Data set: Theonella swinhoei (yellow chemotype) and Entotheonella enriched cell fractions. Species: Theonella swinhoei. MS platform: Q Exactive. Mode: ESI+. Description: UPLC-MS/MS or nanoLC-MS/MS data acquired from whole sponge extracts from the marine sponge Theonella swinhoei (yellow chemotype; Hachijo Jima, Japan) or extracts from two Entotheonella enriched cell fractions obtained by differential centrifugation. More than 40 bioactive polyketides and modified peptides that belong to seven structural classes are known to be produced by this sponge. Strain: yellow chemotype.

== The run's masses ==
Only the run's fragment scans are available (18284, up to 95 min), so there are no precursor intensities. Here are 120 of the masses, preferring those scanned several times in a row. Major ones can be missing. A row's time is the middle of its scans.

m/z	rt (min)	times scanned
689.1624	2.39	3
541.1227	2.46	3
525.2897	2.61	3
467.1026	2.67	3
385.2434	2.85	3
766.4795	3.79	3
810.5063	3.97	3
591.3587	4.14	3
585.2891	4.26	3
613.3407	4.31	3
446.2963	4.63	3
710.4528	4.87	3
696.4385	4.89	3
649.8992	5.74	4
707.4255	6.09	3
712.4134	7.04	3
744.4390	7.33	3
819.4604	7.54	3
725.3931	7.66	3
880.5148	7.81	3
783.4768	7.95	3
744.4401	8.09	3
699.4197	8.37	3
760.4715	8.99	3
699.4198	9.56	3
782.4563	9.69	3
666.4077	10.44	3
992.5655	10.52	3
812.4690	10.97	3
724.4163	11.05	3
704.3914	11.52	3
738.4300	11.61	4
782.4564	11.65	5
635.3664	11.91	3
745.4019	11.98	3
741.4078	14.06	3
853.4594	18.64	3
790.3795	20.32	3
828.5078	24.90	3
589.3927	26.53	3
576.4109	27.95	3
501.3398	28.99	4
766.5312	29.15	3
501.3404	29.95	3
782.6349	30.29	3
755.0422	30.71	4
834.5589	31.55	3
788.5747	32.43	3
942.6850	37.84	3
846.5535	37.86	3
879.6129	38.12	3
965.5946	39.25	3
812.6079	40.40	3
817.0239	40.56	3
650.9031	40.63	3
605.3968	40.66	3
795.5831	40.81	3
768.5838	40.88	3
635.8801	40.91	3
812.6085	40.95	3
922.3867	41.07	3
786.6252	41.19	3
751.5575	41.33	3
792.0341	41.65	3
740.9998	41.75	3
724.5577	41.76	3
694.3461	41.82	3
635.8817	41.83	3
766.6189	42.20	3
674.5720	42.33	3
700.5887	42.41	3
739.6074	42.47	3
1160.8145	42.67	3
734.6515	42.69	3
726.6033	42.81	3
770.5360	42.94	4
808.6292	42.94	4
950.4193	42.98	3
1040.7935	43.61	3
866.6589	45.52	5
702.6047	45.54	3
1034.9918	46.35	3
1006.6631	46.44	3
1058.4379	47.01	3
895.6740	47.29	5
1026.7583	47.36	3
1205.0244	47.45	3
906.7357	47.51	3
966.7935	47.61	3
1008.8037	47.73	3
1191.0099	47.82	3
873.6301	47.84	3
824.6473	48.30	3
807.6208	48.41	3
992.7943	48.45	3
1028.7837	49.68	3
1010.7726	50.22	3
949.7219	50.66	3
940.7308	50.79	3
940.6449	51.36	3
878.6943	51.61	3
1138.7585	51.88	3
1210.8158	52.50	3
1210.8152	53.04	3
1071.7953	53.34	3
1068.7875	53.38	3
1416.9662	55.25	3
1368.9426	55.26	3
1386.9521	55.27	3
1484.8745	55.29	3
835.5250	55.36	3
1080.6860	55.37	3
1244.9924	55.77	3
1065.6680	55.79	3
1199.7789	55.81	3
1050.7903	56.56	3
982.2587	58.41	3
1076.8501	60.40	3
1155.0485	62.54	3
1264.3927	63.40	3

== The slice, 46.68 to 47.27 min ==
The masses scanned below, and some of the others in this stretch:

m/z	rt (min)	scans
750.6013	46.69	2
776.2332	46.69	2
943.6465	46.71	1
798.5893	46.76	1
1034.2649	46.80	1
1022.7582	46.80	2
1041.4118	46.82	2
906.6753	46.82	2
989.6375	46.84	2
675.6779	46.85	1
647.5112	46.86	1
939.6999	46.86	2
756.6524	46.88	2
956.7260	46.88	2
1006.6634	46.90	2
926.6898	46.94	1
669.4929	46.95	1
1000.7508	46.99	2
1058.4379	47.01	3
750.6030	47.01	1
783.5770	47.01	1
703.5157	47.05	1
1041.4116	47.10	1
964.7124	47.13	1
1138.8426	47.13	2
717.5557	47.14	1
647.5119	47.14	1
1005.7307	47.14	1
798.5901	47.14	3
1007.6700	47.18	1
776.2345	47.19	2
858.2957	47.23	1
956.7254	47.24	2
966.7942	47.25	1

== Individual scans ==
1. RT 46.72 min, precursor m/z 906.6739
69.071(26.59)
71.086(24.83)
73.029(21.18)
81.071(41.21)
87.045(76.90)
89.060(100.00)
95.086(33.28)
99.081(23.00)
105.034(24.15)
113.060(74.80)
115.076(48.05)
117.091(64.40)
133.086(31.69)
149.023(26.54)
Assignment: Fragments with one fitting formula: 89.060 C4H9O2+, 87.045 C4H7O2+, 81.071 C6H9+, 71.086 C5H11+, 69.071 C5H9+. Commonly read as 89.060 (polyethylene glycol unit), though other structures fit. Formula: undetermined. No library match.

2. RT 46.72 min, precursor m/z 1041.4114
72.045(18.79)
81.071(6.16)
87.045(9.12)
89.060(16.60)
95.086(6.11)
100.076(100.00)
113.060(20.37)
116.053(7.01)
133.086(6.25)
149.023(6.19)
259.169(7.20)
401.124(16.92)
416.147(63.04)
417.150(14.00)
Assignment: Fragments with one fitting formula: 89.060 C4H9O2+, 87.045 C4H7O2+, 81.071 C6H9+, 72.045 C3H6NO+. Commonly read as 89.060 (polyethylene glycol unit), though other structures fit. Formula: undetermined. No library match.

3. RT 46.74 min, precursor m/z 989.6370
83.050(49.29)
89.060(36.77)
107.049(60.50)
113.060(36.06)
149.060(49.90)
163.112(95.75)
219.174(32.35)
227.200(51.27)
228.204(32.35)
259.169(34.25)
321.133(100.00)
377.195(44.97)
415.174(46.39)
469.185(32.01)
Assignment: Fragments with one fitting formula: 89.060 C4H9O2+. Commonly read as 89.060 (polyethylene glycol unit), though other structures fit. Formula: undetermined. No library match.

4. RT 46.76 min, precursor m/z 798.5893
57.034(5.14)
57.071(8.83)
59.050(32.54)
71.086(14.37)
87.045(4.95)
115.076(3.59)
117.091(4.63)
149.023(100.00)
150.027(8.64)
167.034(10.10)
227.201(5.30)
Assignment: [2M+NH4]+ of C24H38O4; a weak lead is Dioctyl Phthalate, CCCCCCCCOC(=O)c1ccccc1C(=O)OCCCCCCCC or something close to it. Another ion of the same compound would help confirm this. Estimated probability 0.55.

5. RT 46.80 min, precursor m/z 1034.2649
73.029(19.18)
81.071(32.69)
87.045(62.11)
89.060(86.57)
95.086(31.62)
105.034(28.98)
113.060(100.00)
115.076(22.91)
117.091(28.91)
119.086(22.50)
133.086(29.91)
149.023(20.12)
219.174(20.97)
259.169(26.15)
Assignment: Fragments with one fitting formula: 89.060 C4H9O2+, 87.045 C4H7O2+, 81.071 C6H9+, 73.029 C3H5O2+. Commonly read as 89.060 (polyethylene glycol unit), though other structures fit. Formula: undetermined. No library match.

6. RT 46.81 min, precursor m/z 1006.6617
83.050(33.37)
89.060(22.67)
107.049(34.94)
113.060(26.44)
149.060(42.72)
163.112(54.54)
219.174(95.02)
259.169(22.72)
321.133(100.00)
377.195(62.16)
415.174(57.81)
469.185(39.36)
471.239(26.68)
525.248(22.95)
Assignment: Fragments with one fitting formula: 89.060 C4H9O2+. Commonly read as 89.060 (polyethylene glycol unit), though other structures fit. Formula: undetermined. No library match.

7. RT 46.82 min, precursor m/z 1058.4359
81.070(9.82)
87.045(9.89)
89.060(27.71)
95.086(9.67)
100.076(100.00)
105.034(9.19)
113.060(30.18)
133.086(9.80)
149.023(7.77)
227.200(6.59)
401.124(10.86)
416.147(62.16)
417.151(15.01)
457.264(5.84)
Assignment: Fragments with one fitting formula: 89.060 C4H9O2+, 87.045 C4H7O2+. Commonly read as 89.060 (polyethylene glycol unit), though other structures fit. Formula: undetermined. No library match.

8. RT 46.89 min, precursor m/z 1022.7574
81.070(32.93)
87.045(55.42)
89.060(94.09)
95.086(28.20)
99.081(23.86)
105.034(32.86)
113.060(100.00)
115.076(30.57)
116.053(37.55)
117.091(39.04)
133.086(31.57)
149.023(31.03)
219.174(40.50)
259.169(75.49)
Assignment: Best ion formula, uncertain: C51H108NO18+. This spectrum alone may not be enough to confirm it. Estimated probability 0.58.

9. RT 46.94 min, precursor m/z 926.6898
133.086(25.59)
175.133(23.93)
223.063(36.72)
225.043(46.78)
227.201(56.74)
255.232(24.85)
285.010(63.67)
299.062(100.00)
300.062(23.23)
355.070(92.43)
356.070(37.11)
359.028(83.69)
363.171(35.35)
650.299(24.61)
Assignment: Reads as siloxane background ion. Estimated probability 0.95.

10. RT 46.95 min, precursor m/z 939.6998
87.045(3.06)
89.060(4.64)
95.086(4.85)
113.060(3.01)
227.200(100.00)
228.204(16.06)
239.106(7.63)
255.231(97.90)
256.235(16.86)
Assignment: Best ion formula, uncertain: C50H99O15+. Another ion of the same compound would help confirm this. Estimated probability 0.86.

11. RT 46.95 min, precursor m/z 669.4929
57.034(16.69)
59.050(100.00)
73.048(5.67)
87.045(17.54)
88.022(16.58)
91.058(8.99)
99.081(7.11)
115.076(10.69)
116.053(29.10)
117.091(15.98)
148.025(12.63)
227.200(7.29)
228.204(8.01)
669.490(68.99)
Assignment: Fragments with one fitting formula: 87.045 C4H7O2+, 59.050 C3H7O+, 57.034 C3H5O+. Formula: undetermined. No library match.

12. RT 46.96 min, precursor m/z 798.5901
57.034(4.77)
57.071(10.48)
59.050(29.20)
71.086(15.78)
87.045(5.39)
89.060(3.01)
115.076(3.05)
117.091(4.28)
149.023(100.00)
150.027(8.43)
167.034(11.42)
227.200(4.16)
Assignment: [2M+NH4]+ of C24H38O4; a weak lead is Dioctyl Phthalate, CCCCCCCCOC(=O)c1ccccc1C(=O)OCCCCCCCC or something close to it. Another ion of the same compound would help confirm this. Estimated probability 0.62.

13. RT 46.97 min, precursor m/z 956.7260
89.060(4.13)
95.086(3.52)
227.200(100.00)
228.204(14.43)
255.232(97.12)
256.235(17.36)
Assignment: Assigned ions: 255.232 C16H31O2+, 227.200 C14H27O2+, 89.060 C4H9O2+. Likely formula C50H98O15 ([M+NH4]+, ion C50H102NO15+). Estimated probability 0.89. Likely class: Glycerolipids.
Structure candidates for C50H98O15 [M+NH4]+, most likely first:
CCCCCCCCCCCCCC(=O)OCCOCCOCCOCCOCCOCCOCCOCCOCCOCCOCCOCCOC(=O)CCCCCCCCCCC (in silico) (0.22)
something else (0.78)

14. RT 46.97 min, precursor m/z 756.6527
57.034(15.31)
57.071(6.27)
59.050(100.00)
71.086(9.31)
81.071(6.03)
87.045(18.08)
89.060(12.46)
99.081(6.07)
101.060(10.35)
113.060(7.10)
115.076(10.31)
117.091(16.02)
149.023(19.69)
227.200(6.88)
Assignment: Fragments with one fitting formula: 89.060 C4H9O2+, 87.045 C4H7O2+, 71.086 C5H11+, 59.050 C3H7O+, 57.034 C3H5O+. Formula candidates: C48H86NO5+ 0.26. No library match.

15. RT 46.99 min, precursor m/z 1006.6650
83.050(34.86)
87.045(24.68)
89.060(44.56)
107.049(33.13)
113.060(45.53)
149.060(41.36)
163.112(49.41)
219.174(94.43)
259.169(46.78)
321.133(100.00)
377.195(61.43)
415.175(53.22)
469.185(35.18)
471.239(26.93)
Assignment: Fragments with one fitting formula: 89.060 C4H9O2+, 87.045 C4H7O2+. Commonly read as 89.060 (polyethylene glycol unit), though other structures fit. Formula: undetermined. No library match.

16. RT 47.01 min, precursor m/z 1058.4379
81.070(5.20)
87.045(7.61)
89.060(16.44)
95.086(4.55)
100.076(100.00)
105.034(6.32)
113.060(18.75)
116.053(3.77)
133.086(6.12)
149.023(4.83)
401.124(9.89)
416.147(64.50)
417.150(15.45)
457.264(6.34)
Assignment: Fragments with one fitting formula: 89.060 C4H9O2+, 87.045 C4H7O2+. Commonly read as 89.060 (polyethylene glycol unit), though other structures fit. Formula: undetermined. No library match.

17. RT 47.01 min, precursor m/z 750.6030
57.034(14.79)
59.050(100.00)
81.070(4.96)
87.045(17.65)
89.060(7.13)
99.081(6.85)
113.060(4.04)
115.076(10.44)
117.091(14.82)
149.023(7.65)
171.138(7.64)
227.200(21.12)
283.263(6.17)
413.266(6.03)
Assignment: Fragments with one fitting formula: 89.060 C4H9O2+, 87.045 C4H7O2+, 59.050 C3H7O+, 57.034 C3H5O+. Formula candidates: C48H80NO5+ 0.42; C41H85NO8P+ 0.27. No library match.

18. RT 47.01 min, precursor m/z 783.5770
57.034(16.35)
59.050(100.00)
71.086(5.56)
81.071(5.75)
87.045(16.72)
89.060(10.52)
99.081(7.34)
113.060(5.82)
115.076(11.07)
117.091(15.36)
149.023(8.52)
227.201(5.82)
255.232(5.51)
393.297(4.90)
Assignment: Fragments with one fitting formula: 89.060 C4H9O2+, 87.045 C4H7O2+, 81.071 C6H9+, 59.050 C3H7O+, 57.034 C3H5O+. Formula: undetermined. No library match.

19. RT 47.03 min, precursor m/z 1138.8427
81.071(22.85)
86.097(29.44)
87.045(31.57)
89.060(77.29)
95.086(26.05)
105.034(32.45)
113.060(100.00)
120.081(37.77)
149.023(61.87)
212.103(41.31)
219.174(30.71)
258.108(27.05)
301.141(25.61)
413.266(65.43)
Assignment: Fragments with one fitting formula: 89.060 C4H9O2+, 87.045 C4H7O2+, 86.097 C5H12N+, 81.071 C6H9+. Commonly read as 89.060 (polyethylene glycol unit), 86.097 (leucine or isoleucine immonium), though other structures fit. Formula: undetermined. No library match.

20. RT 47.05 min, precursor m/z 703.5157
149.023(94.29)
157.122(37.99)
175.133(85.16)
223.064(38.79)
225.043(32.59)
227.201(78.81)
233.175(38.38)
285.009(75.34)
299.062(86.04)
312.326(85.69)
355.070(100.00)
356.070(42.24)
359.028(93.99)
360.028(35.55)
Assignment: Reads as siloxane background ion. Estimated probability 0.95.

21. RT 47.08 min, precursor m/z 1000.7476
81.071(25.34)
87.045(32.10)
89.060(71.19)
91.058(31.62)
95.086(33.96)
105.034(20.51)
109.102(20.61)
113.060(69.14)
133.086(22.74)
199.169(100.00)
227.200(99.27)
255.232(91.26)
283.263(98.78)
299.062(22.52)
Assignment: Fragments with one fitting formula: 89.060 C4H9O2+, 87.045 C4H7O2+, 81.071 C6H9+. Commonly read as 89.060 (polyethylene glycol unit), though other structures fit. Formula: undetermined. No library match.

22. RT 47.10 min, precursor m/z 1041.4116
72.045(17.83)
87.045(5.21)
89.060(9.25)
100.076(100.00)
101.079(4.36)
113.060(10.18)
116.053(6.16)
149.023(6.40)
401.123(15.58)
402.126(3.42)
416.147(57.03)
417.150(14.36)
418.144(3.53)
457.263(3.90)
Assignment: Fragments with one fitting formula: 89.060 C4H9O2+, 87.045 C4H7O2+, 72.045 C3H6NO+. Formula: undetermined. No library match.

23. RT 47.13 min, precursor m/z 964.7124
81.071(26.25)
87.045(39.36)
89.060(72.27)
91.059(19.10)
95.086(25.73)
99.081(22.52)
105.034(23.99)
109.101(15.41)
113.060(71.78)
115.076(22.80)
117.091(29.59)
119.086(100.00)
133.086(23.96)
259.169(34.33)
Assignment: Best ion formula, uncertain: C48H102NO17+. This spectrum alone may not be enough to confirm it. Estimated probability 0.62.
Structure candidates for C48H98O17 [M+NH4]+, most likely first:
CCCCCCCCCCOCC(C)OCC(C)OCC(C)OCC(C)OCC(C)OCC(C)OCCOCCOCCOCCOCCOCCOCCOCCOCCOCCO (in silico) (0.10)
something else (0.90)

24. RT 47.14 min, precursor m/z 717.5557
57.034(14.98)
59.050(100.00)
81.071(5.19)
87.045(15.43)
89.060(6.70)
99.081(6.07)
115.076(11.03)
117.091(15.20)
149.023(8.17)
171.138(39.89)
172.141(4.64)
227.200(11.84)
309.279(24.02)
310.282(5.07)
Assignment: Fragments with one fitting formula: 89.060 C4H9O2+, 87.045 C4H7O2+, 81.071 C6H9+, 59.050 C3H7O+, 57.034 C3H5O+. Formula: undetermined. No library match.

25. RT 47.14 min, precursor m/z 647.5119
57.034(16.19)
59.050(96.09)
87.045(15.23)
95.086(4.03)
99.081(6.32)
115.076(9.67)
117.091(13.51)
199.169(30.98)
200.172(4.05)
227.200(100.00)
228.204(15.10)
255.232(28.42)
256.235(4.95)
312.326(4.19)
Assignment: Fragments with one fitting formula: 87.045 C4H7O2+, 59.050 C3H7O+, 57.034 C3H5O+. Formula candidates: C36H71O9+ 0.46; C35H72N2O6P+ 0.13. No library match.

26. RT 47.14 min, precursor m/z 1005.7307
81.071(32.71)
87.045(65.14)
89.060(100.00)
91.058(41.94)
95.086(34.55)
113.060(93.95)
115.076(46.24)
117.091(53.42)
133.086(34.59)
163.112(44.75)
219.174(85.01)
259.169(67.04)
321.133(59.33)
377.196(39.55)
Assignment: Fragments with one fitting formula: 89.060 C4H9O2+, 87.045 C4H7O2+, 81.071 C6H9+. Commonly read as 89.060 (polyethylene glycol unit), though other structures fit. Formula: undetermined. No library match.

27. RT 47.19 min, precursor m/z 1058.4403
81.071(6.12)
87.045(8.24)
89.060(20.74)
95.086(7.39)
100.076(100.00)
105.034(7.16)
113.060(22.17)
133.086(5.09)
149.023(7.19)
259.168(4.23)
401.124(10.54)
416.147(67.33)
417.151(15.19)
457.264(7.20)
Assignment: Fragments with one fitting formula: 89.060 C4H9O2+, 87.045 C4H7O2+, 81.071 C6H9+. Commonly read as 89.060 (polyethylene glycol unit), though other structures fit. Formula: undetermined. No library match.

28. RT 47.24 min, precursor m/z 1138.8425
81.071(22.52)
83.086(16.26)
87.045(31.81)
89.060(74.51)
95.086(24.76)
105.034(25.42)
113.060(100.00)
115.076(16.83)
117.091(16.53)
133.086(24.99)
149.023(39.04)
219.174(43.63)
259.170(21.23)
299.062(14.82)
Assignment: Best ion formula, uncertain: C57H120NO20+. This spectrum alone may not be enough to confirm it. Estimated probability 0.59.
Structure candidates for C57H116O20 [M+NH4]+, most likely first:
CC(O)COC(C)COC(C)COC(C)COC(C)COC(C)COC(C)COC(C)COC(C)COC(C)COC(C)COC(C)COC(C)COC(C)COC(C)COC(C)COC(C)COC(C)COC(C)CO (0.30)
something else (0.70)

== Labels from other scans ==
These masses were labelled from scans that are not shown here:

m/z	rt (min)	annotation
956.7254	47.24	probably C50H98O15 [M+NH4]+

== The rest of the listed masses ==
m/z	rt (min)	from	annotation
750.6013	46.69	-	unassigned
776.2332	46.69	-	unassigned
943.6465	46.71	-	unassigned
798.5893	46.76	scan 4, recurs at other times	tentatively Dioctyl Phthalate or an isomer, C24H38O4 [2M+NH4]+, usually a lab contaminant (perhaps background, or a peak's tail)
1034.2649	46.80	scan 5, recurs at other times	unassigned (perhaps background, or a peak's tail)
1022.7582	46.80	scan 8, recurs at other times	tentatively C51H108NO18+ (perhaps background, or a peak's tail)
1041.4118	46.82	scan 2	unassigned
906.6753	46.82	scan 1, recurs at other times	unassigned (perhaps background, or a peak's tail)
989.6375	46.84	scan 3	unassigned
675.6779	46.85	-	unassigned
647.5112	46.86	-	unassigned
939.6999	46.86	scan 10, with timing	probably [M+H]+ of the molecule that gives 956.7260 (C50H98O15)
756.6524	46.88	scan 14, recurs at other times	unassigned (perhaps background, or a peak's tail)
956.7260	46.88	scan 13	probably C50H98O15 [M+NH4]+
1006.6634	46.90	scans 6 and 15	unassigned
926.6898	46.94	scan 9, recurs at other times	probably a siloxane background ion (perhaps background, or a peak's tail)
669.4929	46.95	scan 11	unassigned
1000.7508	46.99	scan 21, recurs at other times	unassigned (perhaps background, or a peak's tail)
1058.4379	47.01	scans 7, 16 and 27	unassigned
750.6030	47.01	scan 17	unassigned
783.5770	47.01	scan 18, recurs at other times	unassigned (perhaps background, or a peak's tail)
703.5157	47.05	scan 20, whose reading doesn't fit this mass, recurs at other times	unassigned (perhaps background, or a peak's tail)
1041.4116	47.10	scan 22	unassigned
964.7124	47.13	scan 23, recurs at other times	tentatively C48H102NO17+ (perhaps background, or a peak's tail)
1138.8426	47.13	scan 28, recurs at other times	tentatively C57H120NO20+ (perhaps background, or a peak's tail)
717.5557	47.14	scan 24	unassigned
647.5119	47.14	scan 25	unassigned
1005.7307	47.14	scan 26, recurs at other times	unassigned (perhaps background, or a peak's tail)
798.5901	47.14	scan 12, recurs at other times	tentatively Dioctyl Phthalate or an isomer, C24H38O4 [2M+NH4]+, usually a lab contaminant (perhaps background, or a peak's tail)
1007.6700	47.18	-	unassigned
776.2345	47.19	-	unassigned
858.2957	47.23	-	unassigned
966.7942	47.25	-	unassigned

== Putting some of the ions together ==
- At 46.88 min, 2 masses probably come from one molecule, C50H98O15: 956.7260 [M+NH4]+ and 939.6999 [M+H]+.